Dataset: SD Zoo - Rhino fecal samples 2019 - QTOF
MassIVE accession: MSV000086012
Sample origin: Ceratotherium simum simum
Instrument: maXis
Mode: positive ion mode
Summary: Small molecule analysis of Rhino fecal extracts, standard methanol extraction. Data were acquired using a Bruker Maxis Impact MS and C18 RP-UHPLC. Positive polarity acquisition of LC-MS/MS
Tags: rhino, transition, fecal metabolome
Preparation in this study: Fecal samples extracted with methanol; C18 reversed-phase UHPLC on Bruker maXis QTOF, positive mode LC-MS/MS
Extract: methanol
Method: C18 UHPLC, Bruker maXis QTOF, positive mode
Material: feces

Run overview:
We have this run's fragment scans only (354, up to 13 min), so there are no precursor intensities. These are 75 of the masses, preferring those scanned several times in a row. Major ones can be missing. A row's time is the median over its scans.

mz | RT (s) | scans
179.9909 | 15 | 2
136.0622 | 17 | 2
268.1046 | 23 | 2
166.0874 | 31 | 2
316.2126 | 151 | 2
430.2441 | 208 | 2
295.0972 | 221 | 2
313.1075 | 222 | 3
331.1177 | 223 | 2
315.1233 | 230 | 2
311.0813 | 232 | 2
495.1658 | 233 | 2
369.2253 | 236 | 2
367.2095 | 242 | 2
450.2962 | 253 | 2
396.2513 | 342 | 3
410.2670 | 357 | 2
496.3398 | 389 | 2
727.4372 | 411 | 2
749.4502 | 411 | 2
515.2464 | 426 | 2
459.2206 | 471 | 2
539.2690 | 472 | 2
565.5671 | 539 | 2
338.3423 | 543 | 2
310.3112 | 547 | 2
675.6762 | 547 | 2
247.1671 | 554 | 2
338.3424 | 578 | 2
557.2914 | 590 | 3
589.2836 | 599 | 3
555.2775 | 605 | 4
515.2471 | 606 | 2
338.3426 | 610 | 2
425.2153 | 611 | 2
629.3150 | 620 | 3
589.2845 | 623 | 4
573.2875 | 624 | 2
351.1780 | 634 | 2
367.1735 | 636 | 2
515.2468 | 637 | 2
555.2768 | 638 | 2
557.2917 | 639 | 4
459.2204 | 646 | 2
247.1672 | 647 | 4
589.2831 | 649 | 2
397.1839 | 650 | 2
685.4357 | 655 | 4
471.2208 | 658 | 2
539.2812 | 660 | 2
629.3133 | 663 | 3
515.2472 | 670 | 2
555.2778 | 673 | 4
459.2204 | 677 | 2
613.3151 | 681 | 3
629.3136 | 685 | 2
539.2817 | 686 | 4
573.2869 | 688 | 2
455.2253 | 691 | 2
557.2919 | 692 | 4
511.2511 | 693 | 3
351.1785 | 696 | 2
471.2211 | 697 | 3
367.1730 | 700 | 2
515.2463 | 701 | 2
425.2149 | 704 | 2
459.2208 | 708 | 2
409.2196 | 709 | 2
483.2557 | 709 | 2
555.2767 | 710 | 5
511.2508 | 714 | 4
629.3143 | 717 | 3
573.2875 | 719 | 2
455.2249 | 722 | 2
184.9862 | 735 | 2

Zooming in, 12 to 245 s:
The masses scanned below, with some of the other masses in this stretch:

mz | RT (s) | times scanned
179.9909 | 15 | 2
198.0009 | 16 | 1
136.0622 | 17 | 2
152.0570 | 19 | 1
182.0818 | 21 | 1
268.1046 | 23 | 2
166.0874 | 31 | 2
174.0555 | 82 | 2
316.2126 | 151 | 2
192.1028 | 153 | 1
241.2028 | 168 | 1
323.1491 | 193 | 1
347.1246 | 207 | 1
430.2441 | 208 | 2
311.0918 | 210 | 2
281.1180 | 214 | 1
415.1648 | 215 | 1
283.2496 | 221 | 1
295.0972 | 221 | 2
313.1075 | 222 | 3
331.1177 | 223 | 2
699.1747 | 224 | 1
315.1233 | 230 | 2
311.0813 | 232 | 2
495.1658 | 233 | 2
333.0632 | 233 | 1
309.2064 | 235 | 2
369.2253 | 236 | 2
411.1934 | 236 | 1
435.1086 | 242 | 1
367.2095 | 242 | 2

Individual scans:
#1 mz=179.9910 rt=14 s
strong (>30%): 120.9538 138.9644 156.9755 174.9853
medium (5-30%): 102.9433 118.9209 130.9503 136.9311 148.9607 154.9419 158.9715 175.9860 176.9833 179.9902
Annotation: Reads as inorganic or metal-containing ion.

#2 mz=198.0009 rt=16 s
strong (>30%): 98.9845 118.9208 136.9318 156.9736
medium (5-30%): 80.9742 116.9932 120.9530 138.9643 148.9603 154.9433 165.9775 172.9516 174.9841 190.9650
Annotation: Reads as inorganic or metal-containing ion.

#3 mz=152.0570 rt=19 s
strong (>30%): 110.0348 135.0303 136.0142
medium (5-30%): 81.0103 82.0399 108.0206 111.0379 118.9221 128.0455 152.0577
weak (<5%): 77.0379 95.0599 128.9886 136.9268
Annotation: Composition C5H6N5O+; not identified further. A better scan would help confirm this.
Peak formulas, by exact mass:
- 82.0399 = C3H4N3+
- 110.0348 = C4H4N3O+
- 135.0303 = C5H3N4O+
- 152.0577 = C5H6N5O+ precursor

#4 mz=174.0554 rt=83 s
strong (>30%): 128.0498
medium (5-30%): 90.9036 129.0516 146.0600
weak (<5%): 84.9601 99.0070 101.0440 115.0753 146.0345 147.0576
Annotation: Composition C10H8NO2+; not identified further. Likely class: Indoles and derivatives. A better scan would help confirm this.
Peak formulas, by exact mass:
- 128.0498 = C9H6N+
- 146.0600 = C9H8NO+

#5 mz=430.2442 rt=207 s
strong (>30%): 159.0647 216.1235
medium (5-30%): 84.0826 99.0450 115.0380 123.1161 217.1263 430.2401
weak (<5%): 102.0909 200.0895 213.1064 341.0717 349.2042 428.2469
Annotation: Likely COC(=O)CCC(=O)OCCN1C(C)(C)CC(OC(=O)CCC(=O)OC)CC1(C)C (C21H35NO8, [M+H]+).
Ranked candidates for C21H35NO8 [M+H]+:
- COC(=O)CCC(=O)OCCN1C(C)(C)CC(OC(=O)CCC(=O)OC)CC1(C)C: 0.77
- not listed: 0.23
Peak formulas, by exact mass:
- 99.0450 = C5H7O2+
- 102.0909 = C5H12NO+
- 115.0380 = C5H7O3+
- 123.1161 = C9H15+
- 159.0647 = C7H11O4+
- 216.1235 = C10H18NO4+
- 430.2401 = C21H36NO8+ precursor

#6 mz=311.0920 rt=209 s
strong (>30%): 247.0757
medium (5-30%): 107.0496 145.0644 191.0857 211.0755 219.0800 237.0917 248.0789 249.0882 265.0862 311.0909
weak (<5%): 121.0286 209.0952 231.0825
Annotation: C18H15O5+; most likely C18H14O5 as [M+H]+. No structure assigned.
Peak formulas, by exact mass:
- 107.0496 = C7H7O+
- 145.0644 = C10H9O+
- 191.0857 = C15H11+
- 209.0952 = C15H13O+
- 211.0755 = C14H11O2+
- 219.0800 = C16H11O+
- 237.0917 = C16H13O2+
- 247.0757 = C17H11O2+
- 265.0862 = C17H13O3+
- 311.0909 = C18H15O5+ precursor

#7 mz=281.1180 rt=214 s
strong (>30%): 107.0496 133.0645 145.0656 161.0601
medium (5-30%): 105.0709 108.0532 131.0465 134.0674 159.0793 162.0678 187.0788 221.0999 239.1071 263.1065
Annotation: Composition C18H17O3+; not identified further.
Ranked candidates:
- Enterolactone, O=C1OCC(Cc2cccc(O)c2)C1Cc1cccc(O)c1 as [M+H-H2O]+: 0.24
- O=CC(=Cc1ccc(O)cc1)CC=Cc1ccc(O)cc1 as [M+H]+: 0.09
- not listed: 0.67
Peak formulas, by exact mass:
- 105.0709 = C8H9+
- 107.0496 = C7H7O+
- 133.0645 = C9H9O+
- 145.0656 = C10H9O+
- 159.0793 = C11H11O+
- 161.0601 = C10H9O2+
- 239.1071 = C16H15O2+
- 263.1065 = C18H15O2+

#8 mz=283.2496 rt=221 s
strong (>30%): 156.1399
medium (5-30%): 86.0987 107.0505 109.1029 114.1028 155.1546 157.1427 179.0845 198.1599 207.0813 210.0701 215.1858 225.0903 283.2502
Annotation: Best ion formula, uncertain: C15H31N4O+. Some main peaks are unassigned, so the spectrum may be mixed.

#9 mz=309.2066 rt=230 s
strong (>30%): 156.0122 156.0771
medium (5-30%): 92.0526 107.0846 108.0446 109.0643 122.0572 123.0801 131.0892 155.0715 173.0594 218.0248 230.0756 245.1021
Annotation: Best ion formula, uncertain: C18H29O4+. This spectrum alone may not be enough to confirm it.
Peak formulas, by exact mass:
- 107.0846 = C8H11+
- 109.0643 = C7H9O+
- 123.0801 = C8H11O+
- 155.0715 = C8H11O3+

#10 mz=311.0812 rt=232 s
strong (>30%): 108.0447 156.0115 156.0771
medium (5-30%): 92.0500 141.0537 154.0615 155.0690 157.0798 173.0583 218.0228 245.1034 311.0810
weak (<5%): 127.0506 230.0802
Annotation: Likely Sulfadimethoxine, COc1cc(NS(=O)(=O)c2ccc(N)cc2)nc(OC)n1 (C12H14N4O4S, [M+H]+).
Ranked candidates for C12H14N4O4S [M+H]+:
- Sulfadimethoxine, COc1cc(NS(=O)(=O)c2ccc(N)cc2)nc(OC)n1: 0.79
- sulphamoprine, COc1cc(OC)nc(NS(=O)(=O)c2ccc(N)cc2)n1: 0.09
- Sulfadoxine, COc1ncnc(NS(=O)(=O)c2ccc(N)cc2)c1OC: 0.05
- not listed: 0.07
Peak formulas, by exact mass:
- 92.0500 = C6H6N+
- 108.0447 = C6H6NO+
- 154.0615 = C6H8N3O2+
- 156.0115 = C6H6NO2S+
- 156.0771 = C6H10N3O2+
- 218.0228 = C6H8N3O4S+
- 245.1034 = C12H13N4O2+
- 311.0810 = C12H15N4O4S+ precursor

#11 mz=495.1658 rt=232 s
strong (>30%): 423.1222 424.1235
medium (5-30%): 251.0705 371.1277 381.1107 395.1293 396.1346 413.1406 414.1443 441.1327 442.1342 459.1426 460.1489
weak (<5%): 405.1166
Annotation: Best ion formula, uncertain: C27H27O9+.
Peak formulas, by exact mass:
- 251.0705 = C16H11O3+
- 371.1277 = C24H19O4+
- 381.1107 = C25H17O4+
- 395.1293 = C26H19O4+
- 405.1166 = C20H21O9+
- 413.1406 = C26H21O5+
- 423.1222 = C27H19O5+
- 441.1327 = C27H21O6+
- 459.1426 = C27H23O7+

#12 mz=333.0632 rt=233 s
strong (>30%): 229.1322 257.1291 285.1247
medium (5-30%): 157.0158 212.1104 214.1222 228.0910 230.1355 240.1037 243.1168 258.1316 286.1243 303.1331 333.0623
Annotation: Comes out with scan 10, and together they fit one molecule, C12H14N4O4S, as [M+H]+ there and [M+Na]+ here. So this ion is probably C12H14N4NaO4S+.

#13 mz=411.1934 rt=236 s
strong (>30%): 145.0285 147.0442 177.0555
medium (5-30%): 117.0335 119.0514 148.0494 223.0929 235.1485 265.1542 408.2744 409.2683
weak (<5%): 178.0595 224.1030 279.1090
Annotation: Likely COc1cc(C=CC(=O)NCCCCNC(=O)C=Cc2ccc(O)cc2)ccc1O (C23H26N2O5, [M+H]+). Likely class: Cinnamic acids and derivatives.
Ranked candidates for C23H26N2O5 [M+H]+:
- COc1cc(C=CC(=O)NCCCCNC(=O)C=Cc2ccc(O)cc2)ccc1O: 0.71
- Coumaroyl feruloylputrescine, COc1cc(C=CC(=O)N(CCCCN)C(=O)C=Cc2ccc(O)cc2)ccc1O: 0.04
- not listed: 0.25
Peak formulas, by exact mass:
- 117.0335 = C8H5O+
- 145.0285 = C9H5O2+
- 147.0442 = C9H7O2+ coumaroyl acylium
- 177.0555 = C10H9O3+ feruloyl acylium
- 235.1485 = C18H19+
- 265.1542 = C14H21N2O3+

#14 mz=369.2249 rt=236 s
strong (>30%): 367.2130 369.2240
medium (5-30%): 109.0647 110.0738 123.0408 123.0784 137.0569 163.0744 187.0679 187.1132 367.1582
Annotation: Best ion formula, uncertain: C18H34NaO6+. A better scan would help confirm this.

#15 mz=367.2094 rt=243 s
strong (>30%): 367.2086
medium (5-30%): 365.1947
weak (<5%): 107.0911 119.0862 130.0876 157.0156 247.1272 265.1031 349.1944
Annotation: Best ion formula, uncertain: C18H32NaO6+. A better scan would help confirm this.

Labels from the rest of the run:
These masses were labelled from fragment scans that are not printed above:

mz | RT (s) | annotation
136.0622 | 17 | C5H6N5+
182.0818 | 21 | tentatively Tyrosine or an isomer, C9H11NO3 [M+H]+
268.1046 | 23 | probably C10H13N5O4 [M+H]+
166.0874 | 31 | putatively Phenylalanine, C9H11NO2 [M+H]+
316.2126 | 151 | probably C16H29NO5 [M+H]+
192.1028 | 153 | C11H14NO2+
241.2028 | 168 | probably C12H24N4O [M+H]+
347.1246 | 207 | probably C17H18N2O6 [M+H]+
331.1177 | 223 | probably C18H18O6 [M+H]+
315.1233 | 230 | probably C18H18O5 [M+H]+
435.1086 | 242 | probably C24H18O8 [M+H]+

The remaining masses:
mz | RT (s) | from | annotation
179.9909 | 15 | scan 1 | probably an inorganic or metal-containing ion
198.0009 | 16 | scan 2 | probably an inorganic or metal-containing ion
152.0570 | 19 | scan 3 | probably C5H6N5O+
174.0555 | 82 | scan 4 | probably C10H8NO2+
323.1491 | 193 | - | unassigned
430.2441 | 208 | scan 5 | likely COC(=O)CCC(=O)OCCN1C(C)(C)CC(OC(=O)CCC(=O)OC)CC1(C)C, C21H35NO8 [M+H]+, usually a lab contaminant
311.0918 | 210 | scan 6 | probably C18H14O5 [M+H]+
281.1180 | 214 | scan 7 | C18H17O3+
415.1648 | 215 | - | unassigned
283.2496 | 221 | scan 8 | tentatively C15H31N4O+ (the spectrum may be mixed)
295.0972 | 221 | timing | probably [M+H-2H2O]+ of the molecule that gives 331.1177 (C18H18O6)
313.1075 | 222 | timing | probably [M+H-H2O]+ of the molecule that gives 331.1177 (C18H18O6)
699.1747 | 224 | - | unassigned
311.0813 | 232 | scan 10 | likely Sulfadimethoxine, C12H14N4O4S [M+H]+, often an added standard
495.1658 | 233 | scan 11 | tentatively C27H27O9+
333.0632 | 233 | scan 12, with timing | probably [M+Na]+ of the molecule that gives 311.0813 (likely Sulfadimethoxine), often an added standard
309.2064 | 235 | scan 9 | tentatively C18H29O4+
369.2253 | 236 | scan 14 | tentatively C18H34NaO6+
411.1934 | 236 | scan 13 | likely COc1cc(C=CC(=O)NCCCCNC(=O)C=Cc2ccc(O)cc2)ccc1O, C23H26N2O5 [M+H]+
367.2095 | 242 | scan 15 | tentatively C18H32NaO6+

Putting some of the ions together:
- At 223 s, 3 masses probably come from one molecule, C18H18O6: 331.1177 [M+H]+, 313.1075 [M+H-H2O]+ and 295.0972 [M+H-2H2O]+.
- At 232 s, 2 masses probably come from one molecule, likely Sulfadimethoxine (C12H14N4O4S), often an added standard: 311.0813 [M+H]+ and 333.0632 [M+Na]+.